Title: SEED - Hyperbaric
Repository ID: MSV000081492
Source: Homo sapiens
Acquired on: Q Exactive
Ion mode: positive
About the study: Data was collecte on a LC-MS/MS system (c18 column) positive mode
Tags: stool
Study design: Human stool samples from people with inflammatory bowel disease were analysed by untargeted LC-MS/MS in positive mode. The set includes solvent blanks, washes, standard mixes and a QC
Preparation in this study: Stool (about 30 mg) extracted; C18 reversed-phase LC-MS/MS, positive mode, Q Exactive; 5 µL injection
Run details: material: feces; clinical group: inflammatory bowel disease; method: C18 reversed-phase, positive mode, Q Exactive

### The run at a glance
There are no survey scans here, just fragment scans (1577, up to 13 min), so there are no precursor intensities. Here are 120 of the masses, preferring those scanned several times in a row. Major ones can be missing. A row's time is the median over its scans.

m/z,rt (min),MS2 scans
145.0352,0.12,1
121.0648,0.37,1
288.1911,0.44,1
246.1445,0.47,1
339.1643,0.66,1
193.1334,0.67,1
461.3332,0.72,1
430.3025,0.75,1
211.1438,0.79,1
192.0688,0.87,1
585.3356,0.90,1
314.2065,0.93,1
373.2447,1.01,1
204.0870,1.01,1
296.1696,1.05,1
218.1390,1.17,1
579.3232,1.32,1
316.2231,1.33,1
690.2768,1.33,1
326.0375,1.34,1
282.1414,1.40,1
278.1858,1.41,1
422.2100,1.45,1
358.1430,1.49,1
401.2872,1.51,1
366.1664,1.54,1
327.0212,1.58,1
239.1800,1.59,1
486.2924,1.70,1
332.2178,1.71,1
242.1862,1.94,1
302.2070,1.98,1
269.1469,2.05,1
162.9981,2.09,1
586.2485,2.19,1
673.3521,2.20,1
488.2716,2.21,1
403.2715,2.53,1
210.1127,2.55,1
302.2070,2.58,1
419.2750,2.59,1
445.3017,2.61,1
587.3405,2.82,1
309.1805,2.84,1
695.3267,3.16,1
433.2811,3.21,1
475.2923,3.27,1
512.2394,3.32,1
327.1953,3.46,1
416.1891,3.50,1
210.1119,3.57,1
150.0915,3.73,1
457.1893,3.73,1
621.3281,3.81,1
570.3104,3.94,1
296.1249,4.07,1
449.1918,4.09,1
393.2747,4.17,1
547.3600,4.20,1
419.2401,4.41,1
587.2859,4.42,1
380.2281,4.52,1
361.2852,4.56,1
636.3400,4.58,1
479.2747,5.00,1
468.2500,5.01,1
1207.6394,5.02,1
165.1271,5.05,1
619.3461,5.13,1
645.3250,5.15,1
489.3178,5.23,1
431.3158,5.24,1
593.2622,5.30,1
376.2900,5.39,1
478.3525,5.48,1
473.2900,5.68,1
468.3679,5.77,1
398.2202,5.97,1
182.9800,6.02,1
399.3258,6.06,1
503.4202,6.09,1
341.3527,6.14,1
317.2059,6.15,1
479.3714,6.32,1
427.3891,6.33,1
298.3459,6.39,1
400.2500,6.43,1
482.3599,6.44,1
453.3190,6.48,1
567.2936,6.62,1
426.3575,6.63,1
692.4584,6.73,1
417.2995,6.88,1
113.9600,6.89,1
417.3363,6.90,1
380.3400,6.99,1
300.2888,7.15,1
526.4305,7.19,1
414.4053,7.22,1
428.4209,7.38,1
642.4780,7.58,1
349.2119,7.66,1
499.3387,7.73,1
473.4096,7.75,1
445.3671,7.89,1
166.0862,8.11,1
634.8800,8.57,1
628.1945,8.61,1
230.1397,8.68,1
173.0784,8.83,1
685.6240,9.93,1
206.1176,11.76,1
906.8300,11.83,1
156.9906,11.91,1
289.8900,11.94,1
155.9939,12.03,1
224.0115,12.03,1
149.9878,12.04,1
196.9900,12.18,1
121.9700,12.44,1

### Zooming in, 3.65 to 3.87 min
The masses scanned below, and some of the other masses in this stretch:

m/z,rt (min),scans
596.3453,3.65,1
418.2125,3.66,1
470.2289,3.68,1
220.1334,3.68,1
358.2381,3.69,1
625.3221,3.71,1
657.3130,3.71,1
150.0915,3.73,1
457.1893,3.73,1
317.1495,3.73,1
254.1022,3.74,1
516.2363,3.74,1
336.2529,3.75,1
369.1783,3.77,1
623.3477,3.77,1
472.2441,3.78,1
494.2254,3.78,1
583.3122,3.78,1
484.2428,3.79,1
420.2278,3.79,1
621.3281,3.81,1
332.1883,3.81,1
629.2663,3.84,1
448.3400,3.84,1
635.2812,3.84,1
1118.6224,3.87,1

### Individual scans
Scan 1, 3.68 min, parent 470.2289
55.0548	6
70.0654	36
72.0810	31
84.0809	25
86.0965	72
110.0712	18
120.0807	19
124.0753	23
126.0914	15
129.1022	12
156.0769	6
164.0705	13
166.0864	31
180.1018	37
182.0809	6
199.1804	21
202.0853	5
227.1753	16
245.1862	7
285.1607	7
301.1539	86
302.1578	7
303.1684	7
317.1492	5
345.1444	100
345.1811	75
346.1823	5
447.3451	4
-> Fragments with one fitting formula: 156.0769 C6H10N3O2+, 129.1022 C6H13N2O+, 126.0914 C7H12NO+, 120.0807 C8H10N+, 110.0712 C5H8N3+, 86.0965 C5H12N+, 84.0809 C5H10N+, 72.0810 C4H10N+, 70.0654 C4H8N+, 55.0548 C4H7+. Often a marker: 120.0807 (phenylalanine immonium), 110.0712 (histidine immonium), 86.0965 (leucine or isoleucine immonium); isomers are possible. Tentative formulas, best first: C25H32N3O6+ 0.14. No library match.

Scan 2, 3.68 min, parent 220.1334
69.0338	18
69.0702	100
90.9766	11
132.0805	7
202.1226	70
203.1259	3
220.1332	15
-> Likely formula C13H17NO2 ([M+H]+, ion C13H18NO2+). Estimated probability 0.90.
Fragment ions: 69.0338 = C4H5O+ loss of C9H13NO; 69.0702 = C5H9+ loss of C8H9NO2; 132.0805 = C9H10N+ loss of C4H8O2; 202.1226 = C13H16NO+ loss of H2O; 220.1332 = precursor

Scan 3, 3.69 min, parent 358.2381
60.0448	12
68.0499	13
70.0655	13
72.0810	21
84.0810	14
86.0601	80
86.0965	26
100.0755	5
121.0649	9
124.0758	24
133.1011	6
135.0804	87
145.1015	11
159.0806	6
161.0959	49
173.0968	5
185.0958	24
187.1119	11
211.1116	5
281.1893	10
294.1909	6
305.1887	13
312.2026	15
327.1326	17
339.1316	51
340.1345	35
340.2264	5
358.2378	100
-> Ion formula probably C22H32NO3+. Estimated probability 0.80.
Possible structures for C22H31NO3 [M+H]+ (probability): CC(=O)NC1C(C)(C)C2CC3C(c4cc(C)c(O)c(C)c4)OCCC31C2 4%; CCOc1ccc(C2OCCC34CC(CC23)C(C)(C)C4NC(C)=O)cc1 4%; COc1cc(C)ccc1C1OCCC23CC(CC12)C(C)(C)C3NC(C)=O 3%; other 89%
Fragment ions: 60.0448 = C2H6NO+; 68.0499 = C4H6N+; 70.0655 = C4H8N+; 72.0810 = C4H10N+; 84.0810 = C5H10N+; 86.0601 = C4H8NO+; 86.0965 = C5H12N+; 100.0755 = C5H10NO+; 121.0649 = C8H9O+; 124.0758 = C7H10NO+; 133.1011 = C10H13+; 135.0804 = C9H11O+; 145.1015 = C11H13+; 159.0806 = C11H11O+ loss of C11H21NO2; 161.0959 = C11H13O+ loss of C11H19NO2; 173.0968 = C12H13O+ loss of C10H19NO2; 185.0958 = C13H13O+ loss of C9H19NO2; 187.1119 = C13H15O+ loss of C9H17NO2; 211.1116 = C15H15O+ loss of C7H17NO2; 281.1893 = C20H25O+ loss of C2H7NO2; 305.1887 = C22H25O+ loss of 2 H2O + NH3; 340.2264 = C22H30NO2+ loss of H2O; 358.2378 = precursor

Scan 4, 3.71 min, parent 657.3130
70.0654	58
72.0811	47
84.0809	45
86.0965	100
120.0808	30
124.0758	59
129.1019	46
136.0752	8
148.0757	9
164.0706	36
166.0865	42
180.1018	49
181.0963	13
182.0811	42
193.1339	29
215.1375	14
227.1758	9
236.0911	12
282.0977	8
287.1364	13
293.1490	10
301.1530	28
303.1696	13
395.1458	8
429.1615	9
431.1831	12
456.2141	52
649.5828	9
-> Fragments with one fitting formula: 124.0758 C7H10NO+, 120.0808 C8H10N+, 86.0965 C5H12N+, 84.0809 C5H10N+, 72.0811 C4H10N+, 70.0654 C4H8N+. Often a marker: 120.0808 (phenylalanine immonium), 86.0965 (leucine or isoleucine immonium), 84.0809 (lysine or pipecolate immonium); isomers are possible. No confident formula. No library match.

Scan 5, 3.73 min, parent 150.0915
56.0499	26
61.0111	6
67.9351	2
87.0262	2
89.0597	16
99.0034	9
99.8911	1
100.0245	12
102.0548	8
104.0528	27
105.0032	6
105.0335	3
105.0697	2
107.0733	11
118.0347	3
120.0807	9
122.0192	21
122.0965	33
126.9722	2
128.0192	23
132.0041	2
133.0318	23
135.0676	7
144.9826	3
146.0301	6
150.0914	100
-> Ion formula probably C9H12NO+.

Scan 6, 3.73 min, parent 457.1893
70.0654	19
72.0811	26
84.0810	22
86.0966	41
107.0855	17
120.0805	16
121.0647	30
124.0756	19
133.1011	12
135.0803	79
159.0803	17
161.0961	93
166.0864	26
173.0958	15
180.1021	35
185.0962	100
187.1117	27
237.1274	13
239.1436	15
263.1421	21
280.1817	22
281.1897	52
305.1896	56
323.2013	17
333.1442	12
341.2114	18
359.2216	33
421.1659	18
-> Fragments with one fitting formula: 135.0803 C9H11O+, 133.1011 C10H13+, 124.0756 C7H10NO+, 121.0647 C8H9O+, 120.0805 C8H10N+, 107.0855 C8H11+, 86.0966 C5H12N+, 84.0810 C5H10N+, 72.0811 C4H10N+, 70.0654 C4H8N+. Often a marker: 120.0805 (phenylalanine immonium), 86.0966 (leucine or isoleucine immonium), 84.0810 (lysine or pipecolate immonium); isomers are possible. Tentative formulas, best first: C23H29N4O4S+ 0.09. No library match.

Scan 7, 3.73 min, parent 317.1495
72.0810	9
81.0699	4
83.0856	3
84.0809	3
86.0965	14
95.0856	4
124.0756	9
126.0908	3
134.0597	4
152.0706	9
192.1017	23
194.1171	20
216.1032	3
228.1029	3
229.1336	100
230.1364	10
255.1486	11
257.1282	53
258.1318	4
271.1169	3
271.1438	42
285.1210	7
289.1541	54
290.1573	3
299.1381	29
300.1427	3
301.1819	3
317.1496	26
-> Likely formula C17H20N2O4 ([M+H]+, ion C17H21N2O4+). Estimated probability 0.82. Likely class: Tetrapyrroles and derivatives.
Possible structures for C17H20N2O4 [M+H]+ (probability): CCC1=C(C)C(=O)NC1=Cc1[nH]c(C=O)c(CCC(=O)O)c1C (in silico) 11%; CCC1=C(C)C(=Cc2[nH]c(C=O)c(CCC(=O)O)c2C)NC1=O (in silico) 5%; other 84%
Fragment ions: 72.0810 = C4H10N+; 86.0965 = C5H12N+; 124.0756 = C7H10NO+ loss of C10H11NO3; 152.0706 = C8H10NO2+ loss of C9H11NO2; 192.1017 = C11H14NO2+ loss of C6H7NO2; 194.1171 = C11H16NO2+ loss of C6H5NO2; 229.1336 = C14H17N2O+ loss of C3H4O3; 255.1486 = C16H19N2O+ loss of CH2O3; 257.1282 = C15H17N2O2+ loss of C2H4O2; 271.1438 = C16H19N2O2+ loss of CH2O2; 289.1541 = C16H21N2O3+ loss of CO; 299.1381 = C17H19N2O3+ loss of H2O; 317.1496 = precursor

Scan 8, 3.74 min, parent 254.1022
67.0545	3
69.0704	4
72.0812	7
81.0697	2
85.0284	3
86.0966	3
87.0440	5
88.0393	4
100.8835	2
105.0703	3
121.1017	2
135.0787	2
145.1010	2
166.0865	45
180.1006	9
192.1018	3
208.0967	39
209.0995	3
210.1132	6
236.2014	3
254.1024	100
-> Ion formula probably C12H16NO5+. Estimated probability 0.83.
Fragment ions: 67.0545 = C5H7+ loss of C7H9NO5; 69.0704 = C5H9+ loss of C7H7NO5; 72.0812 = C4H10N+ loss of C8H6O5; 81.0697 = C6H9+ loss of C6H7NO5; 85.0284 = C4H5O2+ loss of C8H11NO3; 86.0966 = C5H12N+ loss of C7H4O5; 87.0440 = C4H7O2+ loss of C8H9NO3; 88.0393 = C3H6NO2+ loss of C9H10O3; 105.0703 = C8H9+ loss of C4H7NO5; 121.1017 = C9H13+ loss of C3H3NO5; 145.1010 = C11H13+ loss of CH3NO5; 166.0865 = C9H12NO2+ loss of C3H4O3; 192.1018 = C11H14NO2+ loss of CH2O3; 208.0967 = C11H14NO3+ loss of CH2O2; 210.1132 = C11H16NO3+ loss of CO2; 254.1024 = precursor

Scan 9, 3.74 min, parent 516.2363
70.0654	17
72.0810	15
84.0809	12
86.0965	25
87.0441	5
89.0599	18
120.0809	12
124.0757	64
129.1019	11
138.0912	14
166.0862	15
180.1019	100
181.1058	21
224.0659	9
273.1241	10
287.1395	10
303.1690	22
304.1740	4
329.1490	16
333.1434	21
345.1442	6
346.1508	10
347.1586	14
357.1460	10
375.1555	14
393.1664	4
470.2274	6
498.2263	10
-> Losses from the precursor: H2O to 498.2263. Fragments with one fitting formula: 138.0912 C8H12NO+, 124.0757 C7H10NO+, 120.0809 C8H10N+, 89.0599 C4H9O2+, 86.0965 C5H12N+, 84.0809 C5H10N+, 72.0810 C4H10N+, 70.0654 C4H8N+. Often a marker: 89.0599 (polyethylene glycol unit), 86.0965 (leucine or isoleucine immonium), 70.0654 (proline immonium); isomers are possible. Tentative formulas, best first: C23H38N3O8S+ 0.23. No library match.

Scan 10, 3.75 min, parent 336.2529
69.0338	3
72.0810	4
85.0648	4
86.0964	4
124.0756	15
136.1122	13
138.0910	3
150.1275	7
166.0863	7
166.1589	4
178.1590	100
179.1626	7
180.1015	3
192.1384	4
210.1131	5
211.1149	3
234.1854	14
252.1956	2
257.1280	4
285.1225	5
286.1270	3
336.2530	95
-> Composition C20H34NO3+; not identified further. Estimated probability 0.99.
Fragment ions: 85.0648 = C5H9O+; 86.0964 = C5H12N+; 124.0756 = C7H10NO+; 136.1122 = C9H14N+; 150.1275 = C10H16N+ loss of C10H18O3; 166.0863 = C9H12NO2+ loss of C11H22O; 166.1589 = C11H20N+ loss of C9H14O3; 178.1590 = C12H20N+ loss of C8H14O3; 210.1131 = C11H16NO3+ loss of C9H18; 234.1854 = C15H24NO+ loss of C5H10O2; 336.2530 = precursor

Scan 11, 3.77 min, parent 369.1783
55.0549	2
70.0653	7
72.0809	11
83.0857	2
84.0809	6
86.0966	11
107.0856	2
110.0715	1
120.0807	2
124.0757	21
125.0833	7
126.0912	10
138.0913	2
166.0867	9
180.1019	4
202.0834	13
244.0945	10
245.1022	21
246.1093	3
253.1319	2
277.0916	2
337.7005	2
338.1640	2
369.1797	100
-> Fragments with one fitting formula: 166.0867 C9H12NO2+, 138.0913 C8H12NO+, 126.0912 C7H12NO+, 124.0757 C7H10NO+, 120.0807 C8H10N+, 107.0856 C8H11+, 86.0966 C5H12N+, 84.0809 C5H10N+, 83.0857 C6H11+, 72.0809 C4H10N+, 70.0653 C4H8N+, 55.0549 C4H7+. Often a marker: 86.0966 (leucine or isoleucine immonium), 84.0809 (lysine or pipecolate immonium), 70.0653 (proline immonium); isomers are possible. No confident formula. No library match.

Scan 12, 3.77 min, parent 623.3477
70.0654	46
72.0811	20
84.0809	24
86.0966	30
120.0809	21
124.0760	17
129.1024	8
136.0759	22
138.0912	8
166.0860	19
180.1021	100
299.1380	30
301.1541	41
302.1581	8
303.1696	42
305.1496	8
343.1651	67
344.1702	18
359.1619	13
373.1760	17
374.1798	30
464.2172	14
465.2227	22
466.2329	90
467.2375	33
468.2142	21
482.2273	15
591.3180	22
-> Fragments with one fitting formula: 138.0912 C8H12NO+, 136.0759 C8H10NO+, 129.1024 C6H13N2O+, 124.0760 C7H10NO+, 120.0809 C8H10N+, 86.0966 C5H12N+, 84.0809 C5H10N+, 72.0811 C4H10N+, 70.0654 C4H8N+. Often a marker: 136.0759 (tyrosine immonium), 120.0809 (phenylalanine immonium), 86.0966 (leucine or isoleucine immonium); isomers are possible. No confident formula. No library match.

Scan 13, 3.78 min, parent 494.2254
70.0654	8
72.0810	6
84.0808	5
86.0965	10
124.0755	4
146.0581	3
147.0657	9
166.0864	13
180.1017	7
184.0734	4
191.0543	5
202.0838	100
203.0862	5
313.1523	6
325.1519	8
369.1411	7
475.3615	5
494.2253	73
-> Ion formula probably C25H33N3NaO6+. Another ion of the same compound would help confirm this. Estimated probability 0.60.
Fragment ions: 70.0654 = C4H8N+; 72.0810 = C4H10N+; 84.0808 = C5H10N+; 86.0965 = C5H12N+; 147.0657 = C6H11O4+; 166.0864 = C9H12NO2+; 180.1017 = C10H14NO2+; 191.0543 = C7H11O6+; 202.0838 = C10H13NNaO2+; 313.1523 = C16H22N2NaO3+ loss of C9H11NO3; 325.1519 = C17H22N2NaO3+ loss of C8H11NO3; 369.1411 = C18H22N2NaO5+ loss of C7H11NO; 494.2253 = precursor

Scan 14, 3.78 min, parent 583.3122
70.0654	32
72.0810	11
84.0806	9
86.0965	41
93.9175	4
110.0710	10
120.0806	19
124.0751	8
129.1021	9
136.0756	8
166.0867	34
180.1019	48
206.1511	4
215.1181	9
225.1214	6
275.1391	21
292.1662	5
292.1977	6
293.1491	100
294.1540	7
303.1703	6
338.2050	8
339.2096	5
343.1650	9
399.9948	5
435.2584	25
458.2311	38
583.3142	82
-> Ion formula probably C31H43N4O7+. Estimated probability 0.55.
Fragment ions: 70.0654 = C4H8N+; 72.0810 = C4H10N+; 84.0806 = C5H10N+; 86.0965 = C5H12N+; 110.0710 = C5H8N3+; 120.0806 = C8H10N+; 124.0751 = C7H10NO+; 129.1021 = C6H13N2O+; 136.0756 = C8H10NO+; 166.0867 = C9H12NO2+; 180.1019 = C10H14NO2+; 215.1181 = C13H15N2O+; 275.1391 = C15H19N2O3+; 292.1662 = C15H22N3O3+; 293.1491 = C15H21N2O4+; 303.1703 = C17H23N2O3+; 339.2096 = C26H27+; 343.1650 = C19H23N2O4+; 435.2584 = C22H35N4O5+ loss of C9H8O2; 458.2311 = C29H32NO4+; 583.3142 = precursor

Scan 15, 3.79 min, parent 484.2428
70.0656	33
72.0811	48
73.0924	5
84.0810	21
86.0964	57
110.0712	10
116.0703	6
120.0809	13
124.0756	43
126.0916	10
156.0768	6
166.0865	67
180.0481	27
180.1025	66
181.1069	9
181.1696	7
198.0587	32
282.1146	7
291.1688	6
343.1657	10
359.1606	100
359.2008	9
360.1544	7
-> Fragments with one fitting formula: 156.0768 C6H10N3O2+, 126.0916 C7H12NO+, 124.0756 C7H10NO+, 120.0809 C8H10N+, 116.0703 C5H10NO2+, 110.0712 C5H8N3+, 86.0964 C5H12N+, 84.0810 C5H10N+, 72.0811 C4H10N+, 70.0656 C4H8N+. Often a marker: 86.0964 (leucine or isoleucine immonium), 84.0810 (lysine or pipecolate immonium), 70.0656 (proline immonium); isomers are possible. No confident formula. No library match.

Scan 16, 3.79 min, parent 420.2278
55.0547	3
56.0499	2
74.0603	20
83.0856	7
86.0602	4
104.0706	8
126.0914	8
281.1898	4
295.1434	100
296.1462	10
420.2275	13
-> Ion formula probably C25H30N3O3+. Estimated probability 0.71.
Fragment ions: 74.0603 = C3H8NO+; 83.0856 = C6H11+; 104.0706 = C4H10NO2+; 126.0914 = C7H12NO+; 281.1898 = C20H25O+ loss of C5H5N3O2; 295.1434 = C18H19N2O2+ loss of C7H11NO; 420.2275 = precursor

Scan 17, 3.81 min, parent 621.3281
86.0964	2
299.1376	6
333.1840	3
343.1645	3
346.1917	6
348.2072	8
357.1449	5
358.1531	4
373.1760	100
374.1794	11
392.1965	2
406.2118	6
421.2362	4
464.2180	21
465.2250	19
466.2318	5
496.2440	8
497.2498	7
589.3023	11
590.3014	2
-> Ion formula probably C34H45N4O7+. Estimated probability 0.74.
Fragment ions: 346.1917 = C22H24N3O+; 348.2072 = C22H26N3O+; 357.1449 = C19H21N2O5+; 373.1760 = C20H25N2O5+; 406.2118 = C24H28N3O3+; 464.2180 = C26H30N3O5+ loss of C8H15NO2; 465.2250 = C26H31N3O5+•; 466.2318 = C26H32N3O5+ loss of C8H13NO2; 496.2440 = C27H34N3O6+ loss of C7H11NO; 589.3023 = C33H41N4O6+ loss of CH4O

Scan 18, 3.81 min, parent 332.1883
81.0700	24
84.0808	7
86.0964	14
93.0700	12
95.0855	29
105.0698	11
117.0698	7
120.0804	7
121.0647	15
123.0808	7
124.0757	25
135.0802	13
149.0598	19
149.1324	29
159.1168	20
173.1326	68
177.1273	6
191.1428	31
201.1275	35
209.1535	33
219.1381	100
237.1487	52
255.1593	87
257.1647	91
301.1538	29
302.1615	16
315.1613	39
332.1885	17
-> Composition C16H30NO4S+; not identified further. Estimated probability 0.90.
Fragment ions: 81.0700 = C6H9+; 93.0700 = C7H9+; 95.0855 = C7H11+; 105.0698 = C8H9+; 117.0698 = C9H9+; 121.0647 = C8H9O+; 123.0808 = C8H11O+; 135.0802 = C9H11O+; 149.0598 = C9H9O2+; 149.1324 = C11H17+ loss of C5H13NO4S; 159.1168 = C12H15+; 173.1326 = C13H17+; 177.1273 = C12H17O+; 191.1428 = C13H19O+; 201.1275 = C14H17O+; 209.1535 = C13H21O2+ loss of C3H9NO2S; 219.1381 = C14H19O2+; 237.1487 = C14H21O3+; 255.1593 = C14H23O4+ loss of C2H7NS; 315.1613 = C16H27O4S+ loss of NH3; 332.1885 = precursor

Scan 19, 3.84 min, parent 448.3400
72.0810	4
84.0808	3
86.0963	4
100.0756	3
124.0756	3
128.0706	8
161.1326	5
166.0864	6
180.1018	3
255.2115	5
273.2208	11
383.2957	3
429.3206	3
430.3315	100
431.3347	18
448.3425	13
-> Composition C27H46NO4+; not identified further. Estimated probability 1.00. Likely class: Steroids and steroid derivatives.
Fragment ions: 128.0706 = C6H10NO2+; 161.1326 = C12H17+; 166.0864 = C9H12NO2+; 255.2115 = C19H27+ loss of C8H19NO4; 273.2208 = C19H29O+ loss of C8H17NO3; 430.3315 = C27H44NO3+ loss of H2O; 448.3425 = precursor

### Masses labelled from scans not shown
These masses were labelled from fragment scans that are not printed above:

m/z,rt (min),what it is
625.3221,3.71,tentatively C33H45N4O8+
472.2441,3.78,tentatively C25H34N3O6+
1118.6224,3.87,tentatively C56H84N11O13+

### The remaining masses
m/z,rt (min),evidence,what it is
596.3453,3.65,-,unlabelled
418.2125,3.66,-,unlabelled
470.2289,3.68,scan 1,unlabelled
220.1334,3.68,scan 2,probably C13H17NO2 [M+H]+
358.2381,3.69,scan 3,tentatively C22H32NO3+
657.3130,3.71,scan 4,unlabelled
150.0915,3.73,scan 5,tentatively C9H12NO+
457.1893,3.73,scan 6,unlabelled
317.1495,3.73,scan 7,probably C17H20N2O4 [M+H]+
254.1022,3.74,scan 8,tentatively C12H16NO5+
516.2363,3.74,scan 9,unlabelled
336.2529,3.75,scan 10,C20H34NO3+
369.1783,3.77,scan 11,unlabelled
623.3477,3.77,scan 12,unlabelled
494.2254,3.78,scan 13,tentatively C25H33N3NaO6+
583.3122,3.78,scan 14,tentatively C31H43N4O7+
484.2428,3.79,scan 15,unlabelled
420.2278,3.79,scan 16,tentatively C25H30N3O3+
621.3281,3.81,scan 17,tentatively C34H45N4O7+
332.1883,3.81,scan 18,C16H30NO4S+
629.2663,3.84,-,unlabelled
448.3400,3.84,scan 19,C27H46NO4+
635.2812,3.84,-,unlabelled